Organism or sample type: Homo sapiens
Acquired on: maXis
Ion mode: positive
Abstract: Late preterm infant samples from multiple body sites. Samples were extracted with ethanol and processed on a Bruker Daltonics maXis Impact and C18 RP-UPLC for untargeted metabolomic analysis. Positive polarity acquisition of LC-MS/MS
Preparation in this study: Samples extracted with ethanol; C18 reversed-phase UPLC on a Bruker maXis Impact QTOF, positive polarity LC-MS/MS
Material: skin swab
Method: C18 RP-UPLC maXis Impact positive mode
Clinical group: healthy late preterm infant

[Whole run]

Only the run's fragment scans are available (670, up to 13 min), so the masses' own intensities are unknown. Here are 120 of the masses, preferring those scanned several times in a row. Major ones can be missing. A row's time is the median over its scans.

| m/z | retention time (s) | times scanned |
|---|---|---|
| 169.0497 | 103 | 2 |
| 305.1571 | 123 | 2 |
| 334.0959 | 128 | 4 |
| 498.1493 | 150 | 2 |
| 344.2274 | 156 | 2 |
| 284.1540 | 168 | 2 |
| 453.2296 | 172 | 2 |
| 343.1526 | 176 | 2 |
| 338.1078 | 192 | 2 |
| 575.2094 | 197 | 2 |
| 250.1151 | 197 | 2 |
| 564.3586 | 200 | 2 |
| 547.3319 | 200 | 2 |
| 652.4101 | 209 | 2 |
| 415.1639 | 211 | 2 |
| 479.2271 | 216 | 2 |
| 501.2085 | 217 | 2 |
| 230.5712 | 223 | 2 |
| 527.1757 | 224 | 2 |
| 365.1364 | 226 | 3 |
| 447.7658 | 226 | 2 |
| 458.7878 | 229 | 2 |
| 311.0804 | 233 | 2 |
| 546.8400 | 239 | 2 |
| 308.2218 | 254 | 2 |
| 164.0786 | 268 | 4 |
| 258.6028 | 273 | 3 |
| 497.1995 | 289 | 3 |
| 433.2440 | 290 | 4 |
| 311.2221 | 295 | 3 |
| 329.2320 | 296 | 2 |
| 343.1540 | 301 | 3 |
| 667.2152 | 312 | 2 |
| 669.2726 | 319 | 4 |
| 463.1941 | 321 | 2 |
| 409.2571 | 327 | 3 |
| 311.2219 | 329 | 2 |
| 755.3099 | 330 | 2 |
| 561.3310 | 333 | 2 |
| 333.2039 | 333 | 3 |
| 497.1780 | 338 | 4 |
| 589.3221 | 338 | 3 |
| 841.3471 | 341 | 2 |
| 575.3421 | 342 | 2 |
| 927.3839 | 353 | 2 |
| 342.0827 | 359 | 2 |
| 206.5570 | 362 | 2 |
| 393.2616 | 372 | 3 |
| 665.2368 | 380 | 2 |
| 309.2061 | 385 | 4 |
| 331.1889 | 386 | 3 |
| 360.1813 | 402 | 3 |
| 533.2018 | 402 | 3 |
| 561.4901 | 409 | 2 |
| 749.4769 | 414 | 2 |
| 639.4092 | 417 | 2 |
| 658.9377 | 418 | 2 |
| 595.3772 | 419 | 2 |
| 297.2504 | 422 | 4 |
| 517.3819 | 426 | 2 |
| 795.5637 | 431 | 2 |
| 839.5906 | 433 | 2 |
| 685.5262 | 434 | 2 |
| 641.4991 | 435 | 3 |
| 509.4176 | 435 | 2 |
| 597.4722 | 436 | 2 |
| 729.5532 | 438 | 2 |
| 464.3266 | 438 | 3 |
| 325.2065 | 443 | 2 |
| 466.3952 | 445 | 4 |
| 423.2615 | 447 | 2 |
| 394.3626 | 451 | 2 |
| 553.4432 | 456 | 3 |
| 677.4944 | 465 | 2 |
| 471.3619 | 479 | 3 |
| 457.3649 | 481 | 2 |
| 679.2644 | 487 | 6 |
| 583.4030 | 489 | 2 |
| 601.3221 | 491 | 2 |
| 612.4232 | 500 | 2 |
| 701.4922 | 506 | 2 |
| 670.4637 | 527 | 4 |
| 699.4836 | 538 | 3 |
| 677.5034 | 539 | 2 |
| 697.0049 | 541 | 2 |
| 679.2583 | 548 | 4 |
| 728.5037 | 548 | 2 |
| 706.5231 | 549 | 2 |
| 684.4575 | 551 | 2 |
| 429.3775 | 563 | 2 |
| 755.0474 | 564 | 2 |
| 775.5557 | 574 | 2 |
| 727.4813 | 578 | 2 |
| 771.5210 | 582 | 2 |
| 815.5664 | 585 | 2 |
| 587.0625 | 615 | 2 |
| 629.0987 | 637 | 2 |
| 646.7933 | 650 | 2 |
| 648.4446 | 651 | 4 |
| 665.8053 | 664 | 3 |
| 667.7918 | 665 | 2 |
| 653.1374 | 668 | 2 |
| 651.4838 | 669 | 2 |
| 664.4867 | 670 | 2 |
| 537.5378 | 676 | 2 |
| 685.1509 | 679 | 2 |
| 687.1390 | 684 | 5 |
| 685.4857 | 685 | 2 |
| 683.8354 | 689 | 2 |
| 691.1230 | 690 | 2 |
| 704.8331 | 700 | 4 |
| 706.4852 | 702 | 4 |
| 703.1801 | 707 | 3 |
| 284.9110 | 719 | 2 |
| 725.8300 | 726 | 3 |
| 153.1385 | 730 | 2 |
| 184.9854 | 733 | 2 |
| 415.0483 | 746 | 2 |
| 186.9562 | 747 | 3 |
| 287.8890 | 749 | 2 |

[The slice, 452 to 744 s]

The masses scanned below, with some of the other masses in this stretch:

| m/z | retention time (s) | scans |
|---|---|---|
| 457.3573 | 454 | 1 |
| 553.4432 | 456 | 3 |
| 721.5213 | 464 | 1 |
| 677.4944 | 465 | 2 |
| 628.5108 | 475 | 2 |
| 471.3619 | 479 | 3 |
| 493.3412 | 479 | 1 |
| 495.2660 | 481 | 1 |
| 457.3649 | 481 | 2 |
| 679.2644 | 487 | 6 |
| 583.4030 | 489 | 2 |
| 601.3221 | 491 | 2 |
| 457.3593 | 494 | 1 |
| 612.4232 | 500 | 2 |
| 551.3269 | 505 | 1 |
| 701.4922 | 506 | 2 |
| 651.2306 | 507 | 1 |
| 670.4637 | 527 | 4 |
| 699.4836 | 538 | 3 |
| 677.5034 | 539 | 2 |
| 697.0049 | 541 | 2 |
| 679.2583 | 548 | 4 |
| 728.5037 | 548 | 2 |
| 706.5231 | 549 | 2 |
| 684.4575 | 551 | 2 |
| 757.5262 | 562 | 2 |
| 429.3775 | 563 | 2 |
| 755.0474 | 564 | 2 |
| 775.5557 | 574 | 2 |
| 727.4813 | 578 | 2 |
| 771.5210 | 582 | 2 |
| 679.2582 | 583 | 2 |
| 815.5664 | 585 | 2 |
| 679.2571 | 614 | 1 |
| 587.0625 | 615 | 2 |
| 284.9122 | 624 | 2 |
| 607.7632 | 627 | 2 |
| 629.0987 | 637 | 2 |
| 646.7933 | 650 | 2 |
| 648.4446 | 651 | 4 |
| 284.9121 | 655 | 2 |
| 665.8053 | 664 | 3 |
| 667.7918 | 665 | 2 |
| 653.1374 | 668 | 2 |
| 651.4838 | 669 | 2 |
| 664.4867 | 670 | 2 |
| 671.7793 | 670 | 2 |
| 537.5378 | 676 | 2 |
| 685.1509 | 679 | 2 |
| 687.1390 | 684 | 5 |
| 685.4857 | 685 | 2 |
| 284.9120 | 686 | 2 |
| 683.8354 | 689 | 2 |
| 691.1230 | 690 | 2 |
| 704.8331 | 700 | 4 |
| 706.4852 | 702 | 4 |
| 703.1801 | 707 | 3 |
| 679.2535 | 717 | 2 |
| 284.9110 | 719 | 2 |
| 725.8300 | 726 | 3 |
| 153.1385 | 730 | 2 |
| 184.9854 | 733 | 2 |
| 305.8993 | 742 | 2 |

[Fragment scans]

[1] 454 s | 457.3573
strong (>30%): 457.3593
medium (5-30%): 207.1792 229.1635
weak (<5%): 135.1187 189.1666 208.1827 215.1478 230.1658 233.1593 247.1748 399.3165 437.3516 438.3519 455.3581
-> Mass differences fit HF to 437.3516. Small ions: 135.1187 C10H15+.

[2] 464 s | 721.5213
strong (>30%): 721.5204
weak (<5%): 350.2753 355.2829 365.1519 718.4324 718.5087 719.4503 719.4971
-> Ion formula probably C40H74NaO9+. Another ion of the same compound would help confirm this.

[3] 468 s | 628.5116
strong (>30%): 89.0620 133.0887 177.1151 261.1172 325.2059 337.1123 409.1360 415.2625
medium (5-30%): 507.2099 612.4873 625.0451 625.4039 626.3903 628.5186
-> Unknown.

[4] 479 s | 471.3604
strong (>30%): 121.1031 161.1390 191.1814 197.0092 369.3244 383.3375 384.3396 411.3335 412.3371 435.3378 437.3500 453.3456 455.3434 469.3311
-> Ion formula probably C29H47N2O3+. This scan alone may not settle the call.
Assigned peaks:
- m/z 121.1031 C9H13+
- m/z 191.1814 C14H23+
- m/z 411.3335 C27H43N2O+ (loss of C2H4O2)
- m/z 435.3378 C29H43N2O+ (loss of 2 H2O)
- m/z 453.3456 C29H45N2O2+ (loss of H2O)

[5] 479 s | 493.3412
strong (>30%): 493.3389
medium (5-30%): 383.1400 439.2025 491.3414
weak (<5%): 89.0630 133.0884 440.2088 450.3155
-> Ion formula probably C29H46N2NaO3+. Another ion of the same compound would help confirm this.

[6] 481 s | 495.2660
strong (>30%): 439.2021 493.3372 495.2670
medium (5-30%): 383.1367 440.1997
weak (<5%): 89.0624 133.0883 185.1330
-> Composition C30H40O4P+; not identified further. This scan alone may not settle the call.

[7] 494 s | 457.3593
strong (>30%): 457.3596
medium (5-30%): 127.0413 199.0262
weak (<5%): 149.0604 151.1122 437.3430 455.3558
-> Ion formula probably C30H47O3+. The selected precursor is its M+2 isotope peak.

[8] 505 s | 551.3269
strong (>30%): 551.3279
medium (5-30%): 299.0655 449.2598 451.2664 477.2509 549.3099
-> Ion C33H44FN2O4+, likely [M+H]+ of C33H43FN2O4; structure open. This scan alone may not settle the call.
Assigned peaks:
- m/z 477.2509 C29H34FN2O3+ (loss of C4H10O)
- m/z 551.3279 precursor
Chance of each structure for C33H43FN2O4 [M+H]+:
- Cc1nc2c(cc(C3CCC(C)(C)CC3)n2C)c(-c2cc(F)c3c(c2C)CCCO3)c1C(OC(C)(C)C)C(=O)O, p=27%
- not listed, p=73%

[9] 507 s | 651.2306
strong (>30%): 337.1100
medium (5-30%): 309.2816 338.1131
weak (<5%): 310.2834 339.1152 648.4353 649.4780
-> Formula candidates: C31H39O15+ 0.40.

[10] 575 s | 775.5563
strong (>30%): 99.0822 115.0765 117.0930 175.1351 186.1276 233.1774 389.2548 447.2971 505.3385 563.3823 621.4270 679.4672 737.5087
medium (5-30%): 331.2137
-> Small ions: 117.0930 C6H13O2+, 99.0822 C6H11O+.

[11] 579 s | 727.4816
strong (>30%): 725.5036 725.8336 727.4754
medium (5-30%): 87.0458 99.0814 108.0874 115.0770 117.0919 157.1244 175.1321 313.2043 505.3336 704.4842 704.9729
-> Small ions: 157.1244 C9H17O2+, 87.0458 C4H7O2+.

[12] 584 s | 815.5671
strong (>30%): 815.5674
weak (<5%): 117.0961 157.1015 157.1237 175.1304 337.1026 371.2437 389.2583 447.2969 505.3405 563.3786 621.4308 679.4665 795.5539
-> Ion formula probably C46H81NaO8P+. Another ion of the same compound would help confirm this.
Assigned peaks:
- m/z 157.1015 C12H13+
- m/z 157.1237 C9H17O2+
- m/z 563.3786 C31H57NaO5P+

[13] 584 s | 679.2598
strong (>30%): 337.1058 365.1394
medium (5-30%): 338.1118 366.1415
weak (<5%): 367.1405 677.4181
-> Formula candidates: C33H43O15+ 0.36.

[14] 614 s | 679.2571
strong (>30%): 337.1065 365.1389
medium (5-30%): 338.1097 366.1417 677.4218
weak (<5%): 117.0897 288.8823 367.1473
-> Formula candidates: C33H43O15+ 0.31; C31H44NaO15+ 0.20; C28H43N2O17+ 0.12.

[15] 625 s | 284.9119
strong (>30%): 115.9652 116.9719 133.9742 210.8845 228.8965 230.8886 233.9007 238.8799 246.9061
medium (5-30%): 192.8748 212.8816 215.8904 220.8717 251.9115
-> Likely inorganic or metal-containing ion.

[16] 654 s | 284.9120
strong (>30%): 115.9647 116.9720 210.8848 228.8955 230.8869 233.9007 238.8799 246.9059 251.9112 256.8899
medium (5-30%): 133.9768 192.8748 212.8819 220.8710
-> Likely inorganic or metal-containing ion.

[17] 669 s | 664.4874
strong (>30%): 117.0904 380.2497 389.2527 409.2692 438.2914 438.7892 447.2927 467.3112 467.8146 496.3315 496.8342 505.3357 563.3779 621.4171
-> Ion formula probably C35H71NO8P+. Another ion of the same compound would help confirm this.

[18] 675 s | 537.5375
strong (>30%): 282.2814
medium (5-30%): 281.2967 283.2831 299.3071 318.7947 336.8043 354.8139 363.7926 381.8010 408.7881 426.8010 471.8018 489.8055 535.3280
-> Tentatively N-[2-(hexadecanoylamino)ethyl]hexadecanamide, CCCCCCCCCCCCCCCC(=O)NCCNC(=O)CCCCCCCCCCCCCCC or a related isomer (C34H68N2O2, [M+H]+). Likely class: Fatty Acyls.
Assigned peaks:
- m/z 281.2967 C18H37N2+
- m/z 282.2814 C18H36NO+
- m/z 299.3071 C18H39N2O+

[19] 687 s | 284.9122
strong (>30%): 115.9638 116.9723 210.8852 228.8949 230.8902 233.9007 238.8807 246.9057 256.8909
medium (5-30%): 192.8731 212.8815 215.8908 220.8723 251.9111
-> Likely inorganic or metal-containing ion.

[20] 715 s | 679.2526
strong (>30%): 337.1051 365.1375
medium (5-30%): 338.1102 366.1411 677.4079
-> Formula candidates: C40H39O10+ 0.12.

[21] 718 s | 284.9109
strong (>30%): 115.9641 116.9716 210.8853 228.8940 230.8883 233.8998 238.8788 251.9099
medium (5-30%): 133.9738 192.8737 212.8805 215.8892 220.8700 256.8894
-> Likely inorganic or metal-containing ion.

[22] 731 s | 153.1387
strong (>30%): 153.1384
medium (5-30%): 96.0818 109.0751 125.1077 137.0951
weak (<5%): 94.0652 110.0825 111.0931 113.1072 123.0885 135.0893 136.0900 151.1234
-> Composition C9H17N2+; not identified further. This scan alone may not settle the call.
Assigned peaks:
- m/z 94.0652 C6H8N+ (loss of C3H9N)
- m/z 96.0818 C6H10N+ (loss of C3H7N)
- m/z 109.0751 C6H9N2+ (loss of C3H8)
- m/z 111.0931 C6H11N2+ (loss of C3H6)
- m/z 113.1072 C6H13N2+ (loss of C3H4)
- m/z 125.1077 C7H13N2+ (loss of C2H4)
- m/z 153.1384 precursor

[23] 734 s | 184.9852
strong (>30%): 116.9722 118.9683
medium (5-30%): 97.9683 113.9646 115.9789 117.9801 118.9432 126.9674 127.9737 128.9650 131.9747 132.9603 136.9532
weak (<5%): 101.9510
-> Likely inorganic or metal-containing ion.

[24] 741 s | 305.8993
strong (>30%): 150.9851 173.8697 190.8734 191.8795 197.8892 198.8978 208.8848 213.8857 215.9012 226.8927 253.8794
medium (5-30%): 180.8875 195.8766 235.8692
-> Likely inorganic or metal-containing ion.

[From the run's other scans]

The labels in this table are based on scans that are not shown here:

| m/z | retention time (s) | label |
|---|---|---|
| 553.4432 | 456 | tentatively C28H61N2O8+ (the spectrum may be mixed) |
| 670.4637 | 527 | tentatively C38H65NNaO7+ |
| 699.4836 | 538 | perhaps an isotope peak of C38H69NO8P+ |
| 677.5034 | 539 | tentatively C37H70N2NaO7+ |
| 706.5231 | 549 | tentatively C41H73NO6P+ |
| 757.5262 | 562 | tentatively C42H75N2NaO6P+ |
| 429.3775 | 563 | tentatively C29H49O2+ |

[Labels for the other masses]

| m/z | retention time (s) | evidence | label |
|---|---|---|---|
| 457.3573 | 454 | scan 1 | not assigned |
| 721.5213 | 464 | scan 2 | tentatively C40H74NaO9+ |
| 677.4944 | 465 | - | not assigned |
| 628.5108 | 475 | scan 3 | not assigned |
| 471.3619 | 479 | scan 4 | tentatively C29H47N2O3+ |
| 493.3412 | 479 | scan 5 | tentatively C29H46N2NaO3+ |
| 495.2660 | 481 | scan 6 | probably C30H40O4P+ |
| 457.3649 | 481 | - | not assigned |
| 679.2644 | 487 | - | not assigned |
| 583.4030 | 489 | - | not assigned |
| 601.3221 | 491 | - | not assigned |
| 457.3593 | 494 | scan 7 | perhaps an isotope peak of C30H47O3+ |
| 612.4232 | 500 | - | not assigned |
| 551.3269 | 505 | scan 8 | probably C33H43FN2O4 [M+H]+ |
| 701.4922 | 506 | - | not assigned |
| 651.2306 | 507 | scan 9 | not assigned |
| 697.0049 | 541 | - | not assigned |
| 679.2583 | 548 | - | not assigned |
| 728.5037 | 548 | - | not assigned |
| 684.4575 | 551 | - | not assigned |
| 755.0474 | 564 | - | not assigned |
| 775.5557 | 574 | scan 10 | not assigned |
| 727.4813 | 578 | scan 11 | not assigned |
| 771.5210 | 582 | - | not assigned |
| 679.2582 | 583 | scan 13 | not assigned |
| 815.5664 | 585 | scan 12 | tentatively C46H81NaO8P+ |
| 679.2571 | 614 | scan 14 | not assigned |
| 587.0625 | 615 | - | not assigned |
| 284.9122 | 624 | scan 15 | probably an inorganic or metal-containing ion |
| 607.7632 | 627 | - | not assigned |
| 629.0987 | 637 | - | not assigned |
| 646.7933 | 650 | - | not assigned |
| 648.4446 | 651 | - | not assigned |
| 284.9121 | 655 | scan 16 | probably an inorganic or metal-containing ion |
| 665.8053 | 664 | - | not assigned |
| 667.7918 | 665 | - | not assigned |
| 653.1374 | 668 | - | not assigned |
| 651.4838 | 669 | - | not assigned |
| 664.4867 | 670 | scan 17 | tentatively C35H71NO8P+ |
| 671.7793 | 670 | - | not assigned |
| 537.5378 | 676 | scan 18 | tentatively N-[2-(hexadecanoylamino)ethyl]hexadecanamide or an isomer, C34H68N2O2 [M+H]+, usually a lab contaminant |
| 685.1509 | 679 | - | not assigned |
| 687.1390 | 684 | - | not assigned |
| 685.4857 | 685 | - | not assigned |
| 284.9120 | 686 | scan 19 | probably an inorganic or metal-containing ion |
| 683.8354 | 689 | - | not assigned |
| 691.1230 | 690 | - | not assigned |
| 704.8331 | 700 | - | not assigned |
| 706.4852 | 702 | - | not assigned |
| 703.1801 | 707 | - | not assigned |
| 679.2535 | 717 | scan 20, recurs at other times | not assigned (perhaps background, or a peak's tail) |
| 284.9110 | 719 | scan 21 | probably an inorganic or metal-containing ion |
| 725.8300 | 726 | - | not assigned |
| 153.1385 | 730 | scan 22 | probably C9H17N2+ |
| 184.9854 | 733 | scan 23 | probably an inorganic or metal-containing ion |
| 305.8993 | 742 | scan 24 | probably an inorganic or metal-containing ion |